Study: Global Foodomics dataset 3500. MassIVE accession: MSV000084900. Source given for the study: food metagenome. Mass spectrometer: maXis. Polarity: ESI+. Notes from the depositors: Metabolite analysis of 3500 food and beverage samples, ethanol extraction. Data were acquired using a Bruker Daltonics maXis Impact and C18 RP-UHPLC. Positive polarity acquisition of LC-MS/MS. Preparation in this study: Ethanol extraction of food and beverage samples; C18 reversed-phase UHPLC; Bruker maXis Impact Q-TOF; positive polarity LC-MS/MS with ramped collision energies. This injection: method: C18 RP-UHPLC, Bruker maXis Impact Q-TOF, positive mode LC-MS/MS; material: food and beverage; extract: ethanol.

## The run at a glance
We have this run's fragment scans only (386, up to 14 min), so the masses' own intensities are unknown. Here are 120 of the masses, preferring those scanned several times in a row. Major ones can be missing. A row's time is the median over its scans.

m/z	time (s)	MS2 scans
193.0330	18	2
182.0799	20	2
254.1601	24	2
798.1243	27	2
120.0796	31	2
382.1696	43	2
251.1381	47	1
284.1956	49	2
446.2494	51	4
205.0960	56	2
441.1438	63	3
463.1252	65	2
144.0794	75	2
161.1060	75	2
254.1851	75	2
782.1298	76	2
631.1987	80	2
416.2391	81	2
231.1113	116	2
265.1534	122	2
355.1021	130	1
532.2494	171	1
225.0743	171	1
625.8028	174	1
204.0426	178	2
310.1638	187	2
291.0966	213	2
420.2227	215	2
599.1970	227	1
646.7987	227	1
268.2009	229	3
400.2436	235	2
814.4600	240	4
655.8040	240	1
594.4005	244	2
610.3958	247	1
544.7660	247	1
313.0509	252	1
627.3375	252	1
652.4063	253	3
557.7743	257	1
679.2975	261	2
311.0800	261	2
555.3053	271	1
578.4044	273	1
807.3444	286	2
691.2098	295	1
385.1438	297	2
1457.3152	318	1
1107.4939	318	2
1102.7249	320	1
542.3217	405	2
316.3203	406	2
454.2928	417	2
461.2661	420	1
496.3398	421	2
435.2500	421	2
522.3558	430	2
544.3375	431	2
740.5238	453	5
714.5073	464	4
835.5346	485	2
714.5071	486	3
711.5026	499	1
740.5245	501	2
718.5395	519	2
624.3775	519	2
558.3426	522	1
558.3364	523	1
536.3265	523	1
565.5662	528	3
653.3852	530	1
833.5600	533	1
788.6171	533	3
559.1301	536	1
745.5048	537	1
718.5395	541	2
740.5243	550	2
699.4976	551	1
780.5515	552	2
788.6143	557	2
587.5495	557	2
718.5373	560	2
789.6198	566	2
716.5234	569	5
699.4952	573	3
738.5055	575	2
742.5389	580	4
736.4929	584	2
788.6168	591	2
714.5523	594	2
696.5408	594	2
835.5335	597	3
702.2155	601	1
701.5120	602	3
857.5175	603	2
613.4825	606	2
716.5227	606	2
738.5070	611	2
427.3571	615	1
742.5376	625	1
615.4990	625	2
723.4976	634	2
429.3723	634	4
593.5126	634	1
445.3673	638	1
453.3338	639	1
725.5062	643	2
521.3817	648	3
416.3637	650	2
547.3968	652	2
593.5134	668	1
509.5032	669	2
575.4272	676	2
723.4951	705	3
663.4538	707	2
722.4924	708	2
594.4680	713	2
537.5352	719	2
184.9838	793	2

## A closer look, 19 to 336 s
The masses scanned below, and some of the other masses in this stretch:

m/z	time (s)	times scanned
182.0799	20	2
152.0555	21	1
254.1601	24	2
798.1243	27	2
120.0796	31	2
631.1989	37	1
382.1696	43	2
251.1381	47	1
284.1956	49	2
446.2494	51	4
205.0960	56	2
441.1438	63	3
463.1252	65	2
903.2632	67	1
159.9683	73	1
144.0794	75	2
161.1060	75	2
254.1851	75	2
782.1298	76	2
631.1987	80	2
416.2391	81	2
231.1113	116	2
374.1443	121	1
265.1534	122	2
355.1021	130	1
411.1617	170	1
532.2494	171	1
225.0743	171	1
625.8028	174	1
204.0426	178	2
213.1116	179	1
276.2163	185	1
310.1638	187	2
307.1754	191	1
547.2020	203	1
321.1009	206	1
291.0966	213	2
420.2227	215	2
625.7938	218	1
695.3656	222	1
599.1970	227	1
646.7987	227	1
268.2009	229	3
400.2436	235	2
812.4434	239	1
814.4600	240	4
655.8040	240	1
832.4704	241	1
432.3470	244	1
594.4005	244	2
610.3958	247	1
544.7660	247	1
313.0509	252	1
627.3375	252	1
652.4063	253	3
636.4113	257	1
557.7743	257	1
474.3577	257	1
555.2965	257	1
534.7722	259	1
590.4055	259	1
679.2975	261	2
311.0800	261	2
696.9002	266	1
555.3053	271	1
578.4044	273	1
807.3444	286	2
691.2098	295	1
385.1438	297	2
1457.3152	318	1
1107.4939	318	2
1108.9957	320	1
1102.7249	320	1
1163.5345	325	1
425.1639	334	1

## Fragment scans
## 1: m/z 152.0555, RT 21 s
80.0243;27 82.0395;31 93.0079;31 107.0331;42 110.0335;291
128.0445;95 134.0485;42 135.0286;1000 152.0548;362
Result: The ion is C5H6N5O+. Estimated probability 1.00. Class: Imidazopyrimidines.
Fragment ions: 152.0548 = C5H6N5O+ precursor | 135.0286 = C5H3N4O+ (NH3 lost) | 110.0335 = C4H4N3O+ (CH2N2 lost) | 107.0331 = C4H3N4+ (CH3NO lost)

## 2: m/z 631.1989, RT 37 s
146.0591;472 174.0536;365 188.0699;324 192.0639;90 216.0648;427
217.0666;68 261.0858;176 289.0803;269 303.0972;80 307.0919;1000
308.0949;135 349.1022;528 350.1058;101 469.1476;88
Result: C26H35N2O16+; most likely C26H34N2O16 as [M+H]+. No structure assigned. Estimated probability 0.98.
Fragment ions: 307.0919 = C14H15N2O6+ | 216.0648 = C12H10NO3+ | 192.0639 = C10H10NO3+ | 188.0699 = C11H10NO2+ | 174.0536 = C10H8NO2+ | 146.0591 = C9H8NO+
Chance of each structure for C26H34N2O16 [M+H]+: O=C(O)CC(NC(=O)CC1C(=O)N(C2OC(CO)C(OC3OC(CO)C(O)C(O)C3O)C(O)C2O)c2ccccc21)C(=O)O, p=0.10 | O=C(O)CC(NC(=O)Cc1cn(C2OC(CO)C(O)C(O)C2OC2OC(CO)C(O)C(O)C2O)c2cccc(O)c12)C(=O)O (in silico), p=0.03 | none of these, p=0.87

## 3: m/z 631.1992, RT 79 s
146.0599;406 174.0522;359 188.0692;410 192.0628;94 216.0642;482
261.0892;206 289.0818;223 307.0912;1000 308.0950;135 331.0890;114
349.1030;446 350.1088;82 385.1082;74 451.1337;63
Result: C26H35N2O16+; most likely C26H34N2O16 as [M+H]+. No structure assigned. Estimated probability 0.98.
Fragment ions: 331.0890 = C16H15N2O6+ | 307.0912 = C14H15N2O6+ | 216.0642 = C12H10NO3+ | 192.0628 = C10H10NO3+ | 188.0692 = C11H10NO2+ | 174.0522 = C10H8NO2+ | 146.0599 = C9H8NO+
Chance of each structure for C26H34N2O16 [M+H]+: O=C(O)CC(NC(=O)CC1C(=O)N(C2OC(CO)C(OC3OC(CO)C(O)C(O)C3O)C(O)C2O)c2ccccc21)C(=O)O, p=0.10 | O=C(O)CC(NC(=O)Cc1cn(C2OC(CO)C(O)C(O)C2OC2OC(CO)C(O)C(O)C2O)c2cccc(O)c12)C(=O)O (in silico), p=0.03 | none of these, p=0.87

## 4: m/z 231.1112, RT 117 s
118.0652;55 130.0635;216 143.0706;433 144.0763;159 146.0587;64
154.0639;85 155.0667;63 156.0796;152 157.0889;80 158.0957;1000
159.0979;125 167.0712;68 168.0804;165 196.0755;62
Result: [M+H]+ of Tetrahydroharman-3-carboxylic acid (C13H14N2O2); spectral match. C1(C(=O)O)Cc2c([nH]c3ccccc23)C(C)N1.
Fragment ions: 196.0755 = C13H10NO+ (H2O + NH3 lost) | 168.0804 = C12H10N+ (CH5NO2 lost) | 158.0957 = C11H12N+ (C2H3NO2 lost) | 156.0796 = C11H10N+ (C2H5NO2 lost) | 154.0639 = C11H8N+ (C2H7NO2 lost) | 146.0587 = C9H8NO+ (C4H7NO lost) | 130.0635 = C9H8N+ indolylmethyl (quinolinium) | 118.0652 = C8H8N+

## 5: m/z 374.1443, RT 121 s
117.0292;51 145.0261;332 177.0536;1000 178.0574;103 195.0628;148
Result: C16H24NO9+; most likely C16H20O9 as [M+NH4]+. No structure assigned. Estimated probability 1.00.
Fragment ions: 195.0628 = C10H11O4+ | 177.0536 = C10H9O3+ | 145.0261 = C9H5O2+

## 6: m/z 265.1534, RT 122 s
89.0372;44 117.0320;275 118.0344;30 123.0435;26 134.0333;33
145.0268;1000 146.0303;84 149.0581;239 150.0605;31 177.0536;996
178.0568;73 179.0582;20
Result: Putatively Feruloylputrescine (C14H20N2O3, [M+H]+): COc1cc(C=CC(=O)NCCCCN)ccc1O A positional isomer or stereoisomer could give the same spectrum.
Fragment ions: 177.0536 = C10H9O3+ feruloyl acylium | 149.0581 = C9H9O2+ | 145.0268 = C9H5O2+ | 117.0320 = C8H5O+ | 89.0372 = C7H5+

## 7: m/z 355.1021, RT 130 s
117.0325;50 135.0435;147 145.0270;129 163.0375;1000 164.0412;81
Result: Neutral formula C16H18O9 ([M+H]+); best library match Chlorogenic Acid, SMILES O=C(O)C1(O)CC(O)C(O)C(OC(=O)C=Cc2ccc(O)c(O)c2)C1. The isomer Cryptochlorogenic acid (O=C(C=Cc1ccc(O)c(O)c1)OC1C(O)CC(O)(C(=O)O)CC1O) fits about as well.
Fragment ions: 163.0375 = C9H7O3+ | 145.0270 = C9H5O2+ | 135.0435 = C8H7O2+ | 117.0325 = C8H5O+

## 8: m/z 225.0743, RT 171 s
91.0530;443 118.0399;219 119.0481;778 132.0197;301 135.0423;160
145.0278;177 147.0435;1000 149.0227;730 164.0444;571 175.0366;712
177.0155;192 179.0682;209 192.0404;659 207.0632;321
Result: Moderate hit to Sinapic acid, COc1cc(C=CC(=O)O)cc(OC)c1O; C11H12O5 as [M+H]+. The formula is firmer than the structure. Compound class: Phenylpropanoids and polyketides > Cinnamic acids and derivatives.
Fragment ions: 207.0632 = C11H11O4+ (H2O lost) | 179.0682 = C10H11O3+ (CH2O2 lost) | 177.0155 = C9H5O4+ | 175.0366 = C10H7O3+ | 149.0227 = C8H5O3+ (C3H8O2 lost) | 147.0435 = C9H7O2+ (C2H6O3 lost) | 145.0278 = C9H5O2+ | 135.0423 = C8H7O2+ (C3H6O3 lost) | 119.0481 = C8H7O+ | 91.0530 = C7H7+

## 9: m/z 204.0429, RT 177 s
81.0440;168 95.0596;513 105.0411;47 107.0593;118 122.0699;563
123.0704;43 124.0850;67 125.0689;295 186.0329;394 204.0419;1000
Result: The ion is C6H10N3O3S+. Estimated probability 0.99.
Fragment ions: 204.0419 = C6H10N3O3S+ precursor | 186.0329 = C6H8N3O2S+ (H2O lost) | 125.0689 = C6H9N2O+ (HNO2S lost) | 124.0850 = C6H10N3+ (SO3 lost) | 122.0699 = C6H8N3+ (H2O3S lost) | 107.0593 = C6H7N2+ (H3NO3S lost) | 95.0596 = C5H7N2+ | 81.0440 = C4H5N2+

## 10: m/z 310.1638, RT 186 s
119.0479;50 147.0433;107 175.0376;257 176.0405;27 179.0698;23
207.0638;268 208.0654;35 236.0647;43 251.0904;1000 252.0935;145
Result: Level 2: Sinapine | C16H24NO5 | [M]+ | COc1cc(C=CC(=O)OCC[N+](C)(C)C)cc(OC)c1O.
Fragment ions: 251.0904 = C13H15O5+ (C3H9N lost) | 207.0638 = C11H11O4+ | 179.0698 = C10H11O3+ | 147.0433 = C9H7O2+ coumaroyl acylium | 119.0479 = C8H7O+

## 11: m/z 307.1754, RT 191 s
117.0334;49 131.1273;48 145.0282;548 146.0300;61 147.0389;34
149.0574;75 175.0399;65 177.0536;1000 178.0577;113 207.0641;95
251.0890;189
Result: Formula C15H22N4O3, ion [M+H]+. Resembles Feruloyl agmatine (C(=CC(=O)NCCCCN=C(N)N)c1ccc(O)c(OC)c1) but not peak for peak; possibly an isomer. (Cinnamic acids and derivatives).
Fragment ions: 177.0536 = C10H9O3+ | 149.0574 = C9H9O2+ | 145.0282 = C9H5O2+ | 131.1273 = C5H15N4+ | 117.0334 = C8H5O+

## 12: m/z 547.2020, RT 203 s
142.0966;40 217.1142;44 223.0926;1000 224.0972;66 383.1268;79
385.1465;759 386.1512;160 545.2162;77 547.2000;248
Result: C22H36NaO14+; most likely C22H36O14 as [M+Na]+. No structure assigned. Estimated probability 0.98.
Fragment ions: 547.2000 = C22H36NaO14+ precursor | 383.1268 = C16H24NaO9+ | 223.0926 = C10H16NaO4+

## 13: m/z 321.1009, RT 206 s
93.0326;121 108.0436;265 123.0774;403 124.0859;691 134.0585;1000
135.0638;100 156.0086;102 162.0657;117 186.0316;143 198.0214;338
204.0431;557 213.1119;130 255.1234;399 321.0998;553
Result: [M+H]+ of N4-Acetylsulfamethazine (C14H16N4O3S); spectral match. CC(=O)Nc1ccc(S(=O)(=O)Nc2nc(C)cc(C)n2)cc1. (Benzene and substituted derivatives).
Fragment ions: 321.0998 = C14H17N4O3S+ precursor | 255.1234 = C14H15N4O+ (H2O2S lost) | 213.1119 = C12H13N4+ | 204.0431 = C6H10N3O3S+ | 198.0214 = C8H8NO3S+ | 186.0316 = C6H8N3O2S+ | 162.0657 = C8H8N3O+ | 134.0585 = C8H8NO+ | 124.0859 = C6H10N3+

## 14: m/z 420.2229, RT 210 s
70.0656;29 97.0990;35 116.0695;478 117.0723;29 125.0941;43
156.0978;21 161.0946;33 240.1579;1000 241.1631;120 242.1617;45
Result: C19H34NO9+; most likely C19H33NO9 as [M+H]+. No structure assigned. Estimated probability 0.95. Class: Fatty Acyls.
Fragment ions: 240.1579 = C13H22NO3+ | 125.0941 = C8H13O+ | 116.0695 = C5H10NO2+

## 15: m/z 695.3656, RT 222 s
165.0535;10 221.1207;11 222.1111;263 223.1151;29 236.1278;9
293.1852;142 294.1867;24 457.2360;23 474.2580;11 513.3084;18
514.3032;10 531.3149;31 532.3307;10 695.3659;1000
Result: C37H51N4O9+; most likely C37H50N4O9 as [M+H]+. No structure assigned. Estimated probability 0.99. Class: Phenols.
Fragment ions: 695.3659 = C37H51N4O9+ precursor | 222.1111 = C12H16NO3+ | 221.1207 = C7H17N4O4+
Chance of each structure for C37H50N4O9 [M+H]+: NCCCN(CCCCN(CCCNC(=O)CCc1ccc(O)c(O)c1)C(=O)CCc1ccc(O)c(O)c1)C(=O)CCc1ccc(O)c(O)c1, p=0.19 | O=C(CCc1ccc(O)c(O)c1)NCCCNCCCCN(CCCNC(=O)CCc1ccc(O)c(O)c1)C(=O)CCc1ccc(O)c(O)c1 (in silico), p=0.19 | none of these, p=0.62

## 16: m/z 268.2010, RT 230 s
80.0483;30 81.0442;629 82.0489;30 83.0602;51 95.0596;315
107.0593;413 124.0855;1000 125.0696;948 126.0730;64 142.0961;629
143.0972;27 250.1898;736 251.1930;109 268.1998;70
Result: Tentatively CCCCCCCC(=O)NC(CO)Cc1cnc[nH]1 (C14H25N3O2, [M+H]+). Estimated probability 0.64.
Fragment ions: 268.1998 = C14H26N3O2+ precursor | 250.1898 = C14H24N3O+ (H2O lost) | 142.0961 = C6H12N3O+ | 125.0696 = C6H9N2O+ | 124.0855 = C6H10N3+ | 107.0593 = C6H7N2+ | 95.0596 = C5H7N2+ | 83.0602 = C4H7N2+ | 81.0442 = C4H5N2+
Chance of each structure for C14H25N3O2 [M+H]+: CCCCCCCC(=O)NC(CO)Cc1cnc[nH]1, p=0.64 | none of these, p=0.36

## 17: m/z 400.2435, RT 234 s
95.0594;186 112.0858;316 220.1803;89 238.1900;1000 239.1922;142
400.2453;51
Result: C19H34N3O6+; most likely C19H33N3O6 as [M+H]+. No structure assigned. Estimated probability 0.93.
Fragment ions: 400.2453 = C19H34N3O6+ precursor | 238.1900 = C13H24N3O+ | 220.1803 = C13H22N3+ | 112.0858 = C5H10N3+ | 95.0594 = C5H7N2+
Chance of each structure for C19H33N3O6 [M+H]+: CCCCCCCC(=O)NCCc1cncn1C1OC(CO)C(O)C(O)C1O (in silico), p=0.18 | none of these, p=0.82

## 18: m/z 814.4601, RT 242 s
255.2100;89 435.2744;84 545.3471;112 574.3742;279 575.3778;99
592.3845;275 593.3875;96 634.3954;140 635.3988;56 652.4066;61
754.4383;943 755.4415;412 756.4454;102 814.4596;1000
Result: Precursor loses C2H4O2 to 754.4383, C6H12O6 to 634.3954.

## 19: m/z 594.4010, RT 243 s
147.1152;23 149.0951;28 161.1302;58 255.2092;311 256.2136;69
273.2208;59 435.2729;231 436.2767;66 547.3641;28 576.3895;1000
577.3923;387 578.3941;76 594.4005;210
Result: C33H56NO8+; most likely C33H55NO8 as [M+H]+. No structure assigned. Estimated probability 0.94. Class: Steroids and steroid derivatives.
Fragment ions: 594.4005 = C33H56NO8+ precursor | 576.3895 = C33H54NO7+ (H2O lost) | 435.2729 = C25H39O6+ | 273.2208 = C19H29O+ | 255.2092 = C19H27+ | 161.1302 = C12H17+
Chance of each structure for C33H55NO8 [M+H]+: CC1CNC2(OC3CC4C5CCC6CC(OC7OC(CO)C(O)C(O)C7O)CCC6(C)C5CCC4(C)C3C2C)C(O)C1 (in silico), p=0.18 | none of these, p=0.82

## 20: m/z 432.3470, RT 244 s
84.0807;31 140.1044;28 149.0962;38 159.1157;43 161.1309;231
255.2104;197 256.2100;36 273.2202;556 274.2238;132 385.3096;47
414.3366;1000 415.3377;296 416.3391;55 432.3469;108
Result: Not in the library, but it fragments like 22,26-Imino-5alpha-cholestan-3beta,16beta-diol (CC1CCC(C(C)C2C(O)CC3C4CCC5CC(O)CCC5(C)C4CCC32C)NC1) offset by +13.9793 = +O -H2. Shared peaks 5, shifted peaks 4. That gives C27H45NO3 ([M+H]+). The formula is firmer than the structure.
Fragment ions: 432.3469 = C27H46NO3+ precursor | 414.3366 = C27H44NO2+ (H2O lost) | 273.2202 = C19H29O+ | 255.2104 = C19H27+ | 161.1309 = C12H17+ | 159.1157 = C12H15+ | 140.1044 = C8H14NO+

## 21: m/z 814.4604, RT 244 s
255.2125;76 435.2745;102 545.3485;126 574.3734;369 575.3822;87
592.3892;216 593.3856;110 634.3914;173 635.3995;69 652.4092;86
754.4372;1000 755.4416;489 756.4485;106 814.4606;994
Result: Precursor loses C2H4O2 to 754.4372, C6H12O6 to 634.3914.

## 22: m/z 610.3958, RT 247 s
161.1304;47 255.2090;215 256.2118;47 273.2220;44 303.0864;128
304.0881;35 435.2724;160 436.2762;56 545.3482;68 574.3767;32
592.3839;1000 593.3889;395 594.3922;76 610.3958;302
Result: C33H56NO9+; most likely C33H55NO9 as [M+H]+. No structure assigned. Estimated probability 0.93. Class: Steroids and steroid derivatives.
Fragment ions: 610.3958 = C33H56NO9+ precursor | 592.3839 = C33H54NO8+ (H2O lost) | 545.3482 = C32H49O7+ | 435.2724 = C25H39O6+ | 273.2220 = C19H29O+ | 255.2090 = C19H27+ | 161.1304 = C12H17+
Chance of each structure for C33H55NO9 [M+H]+: CC1C2C(CC3C4CCC5CC(OC6OC(CO)C(O)C(O)C6O)CCC5(C)C4CCC32C)OC12NCC(CO)CC2O (in silico), p=0.18 | none of these, p=0.82

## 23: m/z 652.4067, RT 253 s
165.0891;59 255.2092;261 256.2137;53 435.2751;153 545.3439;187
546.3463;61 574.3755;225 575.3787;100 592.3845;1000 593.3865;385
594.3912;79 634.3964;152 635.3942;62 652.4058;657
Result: C35H58NO10+; most likely C35H57NO10 as [M+H]+. No structure assigned. Estimated probability 0.87.
Fragment ions: 652.4058 = C35H58NO10+ precursor | 634.3964 = C35H56NO9+ (H2O lost) | 592.3845 = C33H54NO8+ (C2H4O2 lost) | 574.3755 = C33H52NO7+ (C2H6O3 lost) | 545.3439 = C32H49O7+ | 435.2751 = C25H39O6+ | 255.2092 = C19H27+ | 165.0891 = C10H13O2+
Chance of each structure for C35H57NO10 [M+H]+: CC(=O)OC1CC(CO)CNC12OC1CC3C4CCC5CC(OC6OC(CO)C(O)C(O)C6O)CCC5(C)C4CCC3(C)C1C2C (in silico), p=0.21 | none of these, p=0.79

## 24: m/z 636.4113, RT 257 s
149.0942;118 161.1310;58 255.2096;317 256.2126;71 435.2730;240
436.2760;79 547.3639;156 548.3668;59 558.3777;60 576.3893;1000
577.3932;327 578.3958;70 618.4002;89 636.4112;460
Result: C35H58NO9+; most likely C35H57NO9 as [M+H]+. No structure assigned. Estimated probability 0.95. Class: Steroids and steroid derivatives.
Fragment ions: 636.4112 = C35H58NO9+ precursor | 618.4002 = C35H56NO8+ (H2O lost) | 576.3893 = C33H54NO7+ (C2H4O2 lost) | 558.3777 = C33H52NO6+ (C2H6O3 lost) | 547.3639 = C32H51O7+ (C3H7NO2 lost) | 435.2730 = C25H39O6+ | 255.2096 = C19H27+ | 161.1310 = C12H17+ | 149.0942 = C10H13O+
Chance of each structure for C35H57NO9 [M+H]+: CC(=O)OC1CC(C)CNC12OC1CC3C4CCC5CC(OC6OC(CO)C(O)C(O)C6O)CCC5(C)C4CCC3(C)C1C2C (in silico), p=0.19 | none of these, p=0.81

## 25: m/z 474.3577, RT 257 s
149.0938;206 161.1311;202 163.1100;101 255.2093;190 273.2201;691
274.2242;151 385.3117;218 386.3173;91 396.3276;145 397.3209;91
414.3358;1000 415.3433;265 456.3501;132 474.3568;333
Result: The ion is C29H48NO4+. Estimated probability 0.99. Class: Steroids and steroid derivatives.
Fragment ions: 474.3568 = C29H48NO4+ precursor | 414.3358 = C27H44NO2+ (C2H4O2 lost) | 273.2201 = C19H29O+ | 255.2093 = C19H27+ | 163.1100 = C11H15O+ | 161.1311 = C12H17+ | 149.0938 = C10H13O+

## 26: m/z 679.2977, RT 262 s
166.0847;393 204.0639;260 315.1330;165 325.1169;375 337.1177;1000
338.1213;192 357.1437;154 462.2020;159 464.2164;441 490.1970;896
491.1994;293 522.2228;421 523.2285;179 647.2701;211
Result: Tentatively Hv-NCC-1, COC(=O)C1C(=O)c2c([nH]c(Cc3[nH]c(C=O)c(C)c3CCO)c2C)C1c1[nH]c(CC2NC(=O)C(C(O)CO)=C2C)c(C)c1CCC(=O)O (C35H42N4O10, [M+H]+). Estimated probability 0.68. Class: Tetrapyrroles and derivatives.
Fragment ions: 647.2701 = C34H39N4O9+ (CH4O lost) | 204.0639 = C11H10NO3+ | 166.0847 = C9H12NO2+
Chance of each structure for C35H42N4O10 [M+H]+: Hv-NCC-1, COC(=O)C1C(=O)c2c([nH]c(Cc3[nH]c(C=O)c(C)c3CCO)c2C)C1c1[nH]c(CC2NC(=O)C(C(O)CO)=C2C)c(C)c1CCC(=O)O, p=0.68 | none of these, p=0.32

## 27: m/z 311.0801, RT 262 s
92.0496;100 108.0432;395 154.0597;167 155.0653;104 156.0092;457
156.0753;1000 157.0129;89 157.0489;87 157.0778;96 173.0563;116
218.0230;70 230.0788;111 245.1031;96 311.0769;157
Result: [M+H]+ of C12H14N4O4S, probably Sulfadimethoxine, COc1cc(NS(=O)(=O)c2ccc(N)cc2)nc(OC)n1. Estimated probability 0.78. Class: Benzene and substituted derivatives.
Fragment ions: 311.0769 = C12H15N4O4S+ precursor | 245.1031 = C12H13N4O2+ (H2O2S lost) | 156.0753 = C6H10N3O2+ | 156.0092 = C6H6NO2S+ | 154.0597 = C6H8N3O2+ | 108.0432 = C6H6NO+ | 92.0496 = C6H6N+
Chance of each structure for C12H14N4O4S [M+H]+: Sulfadimethoxine, COc1cc(NS(=O)(=O)c2ccc(N)cc2)nc(OC)n1, p=0.78 | sulphamoprine, COc1cc(OC)nc(NS(=O)(=O)c2ccc(N)cc2)n1, p=0.09 | Sulfadoxine, COc1ncnc(NS(=O)(=O)c2ccc(N)cc2)c1OC, p=0.05 | none of these, p=0.08

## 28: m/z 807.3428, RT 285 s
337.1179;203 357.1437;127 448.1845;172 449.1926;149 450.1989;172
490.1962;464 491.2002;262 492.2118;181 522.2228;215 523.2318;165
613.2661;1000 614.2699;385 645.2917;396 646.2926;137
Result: [M+H]+ of C41H50N4O13; a weak lead is C=CC1=C(C)C(Cc2[nH]c(C3c4[nH]c(Cc5[nH]c(C=O)c(C)c5CCOC5OC(CO)C(O)C(O)C5O)c(C)c4C(=O)C3C(=O)OC)c(CCC(=O)O)c2C)NC1=O or something close to it. Estimated probability 0.50. Class: Tetrapyrroles and derivatives.

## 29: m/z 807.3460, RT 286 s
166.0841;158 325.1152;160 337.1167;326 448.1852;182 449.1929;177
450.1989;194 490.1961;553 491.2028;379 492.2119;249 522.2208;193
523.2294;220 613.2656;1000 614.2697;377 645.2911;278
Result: C41H51N4O13+; most likely C41H50N4O13 as [M+H]+. No structure assigned. Estimated probability 0.95. Class: Tetrapyrroles and derivatives.
Fragment ions: 166.0841 = C9H12NO2+
Chance of each structure for C41H50N4O13 [M+H]+: C=CC1=C(C)C(Cc2[nH]c(C3c4[nH]c(Cc5[nH]c(C=O)c(C)c5CCOC5OC(CO)C(O)C(O)C5O)c(C)c4C(=O)C3C(=O)OC)c(CCC(=O)O)c2C)NC1=O, p=0.50 | none of these, p=0.50

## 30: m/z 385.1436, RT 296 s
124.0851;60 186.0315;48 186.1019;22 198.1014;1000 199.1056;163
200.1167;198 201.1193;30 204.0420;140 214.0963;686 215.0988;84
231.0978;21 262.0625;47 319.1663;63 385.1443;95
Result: C18H21N6O2S+; most likely C18H20N6O2S as [M+H]+. No structure assigned. Estimated probability 0.97. Class: Benzene and substituted derivatives.
Fragment ions: 385.1443 = C18H21N6O2S+ precursor | 319.1663 = C18H19N6+ (H2O2S lost) | 262.0625 = C12H12N3O2S+ | 214.0963 = C12H12N3O+ | 200.1167 = C12H14N3+ | 124.0851 = C6H10N3+
Chance of each structure for C18H20N6O2S [M+H]+: Cc1cc(C)nc(Nc2ccc(S(=O)(=O)Nc3nc(C)cc(C)n3)cc2)n1 (in silico), p=0.23 | none of these, p=0.77

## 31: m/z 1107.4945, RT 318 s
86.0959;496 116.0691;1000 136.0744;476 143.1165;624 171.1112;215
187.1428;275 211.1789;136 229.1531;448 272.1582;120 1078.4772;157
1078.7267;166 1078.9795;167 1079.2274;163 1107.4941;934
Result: By mass alone: 116.0691 C5H10NO2+, 86.0959 C5H12N+. Often a marker: 86.0959 (leucine or isoleucine immonium); isomers are possible.

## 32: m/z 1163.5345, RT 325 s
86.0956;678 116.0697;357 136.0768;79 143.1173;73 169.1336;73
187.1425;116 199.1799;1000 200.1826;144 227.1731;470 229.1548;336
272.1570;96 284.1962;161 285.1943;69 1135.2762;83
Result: By mass alone: 116.0697 C5H10NO2+, 86.0956 C5H12N+. Often a marker: 86.0956 (leucine or isoleucine immonium); isomers are possible.

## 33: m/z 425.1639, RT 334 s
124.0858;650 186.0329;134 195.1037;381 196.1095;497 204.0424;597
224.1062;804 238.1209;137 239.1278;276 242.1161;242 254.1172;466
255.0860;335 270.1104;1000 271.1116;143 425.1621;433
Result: Ranked ion formulas (unconfirmed): C22H25N4O3S+, score 0.16.

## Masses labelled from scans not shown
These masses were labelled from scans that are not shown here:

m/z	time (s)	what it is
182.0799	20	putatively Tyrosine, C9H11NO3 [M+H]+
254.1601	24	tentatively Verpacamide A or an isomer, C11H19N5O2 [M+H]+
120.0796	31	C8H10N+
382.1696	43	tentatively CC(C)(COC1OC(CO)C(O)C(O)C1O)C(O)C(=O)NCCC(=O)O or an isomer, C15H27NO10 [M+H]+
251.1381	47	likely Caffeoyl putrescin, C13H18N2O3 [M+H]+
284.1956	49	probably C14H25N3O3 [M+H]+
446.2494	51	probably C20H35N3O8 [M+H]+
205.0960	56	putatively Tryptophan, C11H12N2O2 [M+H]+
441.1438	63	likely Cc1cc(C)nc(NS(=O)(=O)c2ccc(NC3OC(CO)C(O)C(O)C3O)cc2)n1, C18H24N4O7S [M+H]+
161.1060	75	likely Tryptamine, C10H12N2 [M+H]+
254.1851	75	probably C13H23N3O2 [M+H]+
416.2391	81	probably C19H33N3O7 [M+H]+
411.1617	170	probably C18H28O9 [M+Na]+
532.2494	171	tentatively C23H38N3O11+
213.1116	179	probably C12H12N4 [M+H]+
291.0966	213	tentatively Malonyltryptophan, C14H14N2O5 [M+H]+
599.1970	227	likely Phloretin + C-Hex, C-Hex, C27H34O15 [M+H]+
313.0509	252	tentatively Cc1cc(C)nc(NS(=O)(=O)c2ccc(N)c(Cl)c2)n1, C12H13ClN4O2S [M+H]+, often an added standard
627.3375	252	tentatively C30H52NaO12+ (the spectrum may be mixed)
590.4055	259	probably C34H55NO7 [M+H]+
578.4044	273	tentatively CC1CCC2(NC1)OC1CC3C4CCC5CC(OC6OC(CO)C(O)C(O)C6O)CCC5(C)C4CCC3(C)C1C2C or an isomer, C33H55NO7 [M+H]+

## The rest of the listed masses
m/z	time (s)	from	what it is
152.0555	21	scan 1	C5H6N5O+
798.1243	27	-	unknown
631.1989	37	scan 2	probably C26H34N2O16 [M+H]+
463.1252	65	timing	probably [M+Na]+ of the molecule that gives 441.1438 (C18H24N4O7S)
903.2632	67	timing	probably [2M+Na]+ of the molecule that gives 441.1438 (C18H24N4O7S)
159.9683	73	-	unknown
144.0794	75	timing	probably [M+H-NH3]+ of the molecule that gives 161.1060 (likely Tryptamine)
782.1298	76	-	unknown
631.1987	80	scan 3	probably C26H34N2O16 [M+H]+
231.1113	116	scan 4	putatively Tetrahydroharman-3-carboxylic acid, C13H14N2O2 [M+H]+
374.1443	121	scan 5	probably C16H20O9 [M+NH4]+
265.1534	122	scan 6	putatively Feruloylputrescine, C14H20N2O3 [M+H]+
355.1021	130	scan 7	putatively Chlorogenic Acid or an isomer, C16H18O9 [M+H]+
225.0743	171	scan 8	tentatively Sinapic acid or an isomer, C11H12O5 [M+H]+
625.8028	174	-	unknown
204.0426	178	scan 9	C6H10N3O3S+
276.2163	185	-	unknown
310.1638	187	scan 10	putatively Sinapine, C16H24NO5 [M]+
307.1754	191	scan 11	tentatively Feruloyl agmatine or an isomer, C15H22N4O3 [M+H]+
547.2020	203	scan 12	probably C22H36O14 [M+Na]+
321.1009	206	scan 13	putatively N4-Acetylsulfamethazine, C14H16N4O3S [M+H]+
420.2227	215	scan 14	probably C19H33NO9 [M+H]+
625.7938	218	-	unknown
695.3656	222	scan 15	probably C37H50N4O9 [M+H]+
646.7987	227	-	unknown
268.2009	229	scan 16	tentatively CCCCCCCC(=O)NC(CO)Cc1cnc[nH]1, C14H25N3O2 [M+H]+
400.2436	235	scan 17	probably C19H33N3O6 [M+H]+
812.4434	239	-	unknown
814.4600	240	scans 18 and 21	unknown
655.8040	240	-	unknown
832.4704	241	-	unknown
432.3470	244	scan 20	probably C27H45NO3 [M+H]+
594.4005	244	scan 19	probably C33H55NO8 [M+H]+
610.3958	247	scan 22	probably C33H55NO9 [M+H]+
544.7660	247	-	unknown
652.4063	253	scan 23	probably C35H57NO10 [M+H]+
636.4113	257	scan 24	probably C35H57NO9 [M+H]+
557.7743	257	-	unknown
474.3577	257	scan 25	C29H48NO4+
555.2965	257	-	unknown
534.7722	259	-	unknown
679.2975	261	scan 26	tentatively Hv-NCC-1, C35H42N4O10 [M+H]+
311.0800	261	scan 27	likely Sulfadimethoxine, C12H14N4O4S [M+H]+, often an added standard
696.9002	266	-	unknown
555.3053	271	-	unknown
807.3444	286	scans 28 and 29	tentatively C=CC1=C(C)C(Cc2[nH]c(C3c4[nH]c(Cc5[nH]c(C=O)c(C)c5CCOC5OC(CO)C(O)C(O)C5O)c(C)c4C(=O)C3C(=O)OC)c(CCC(=O)O)c2C)NC1=O or an isomer, C41H50N4O13 [M+H]+
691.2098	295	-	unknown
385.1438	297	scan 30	probably C18H20N6O2S [M+H]+
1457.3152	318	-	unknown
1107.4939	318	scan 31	unknown
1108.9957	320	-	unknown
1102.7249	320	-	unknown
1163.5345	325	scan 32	unknown
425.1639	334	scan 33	unknown

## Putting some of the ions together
- At 63 s, 3 masses probably come from one molecule, likely Cc1cc(C)nc(NS(=O)(=O)c2ccc(NC3OC(CO)C(O)C(O)C3O)cc2)n1 (C18H24N4O7S): 441.1438 [M+H]+, 463.1252 [M+Na]+ and 903.2632 [2M+Na]+.
- At 75 s, 2 masses probably come from one molecule, likely Tryptamine (C10H12N2): 161.1060 [M+H]+ and 144.0794 [M+H-NH3]+.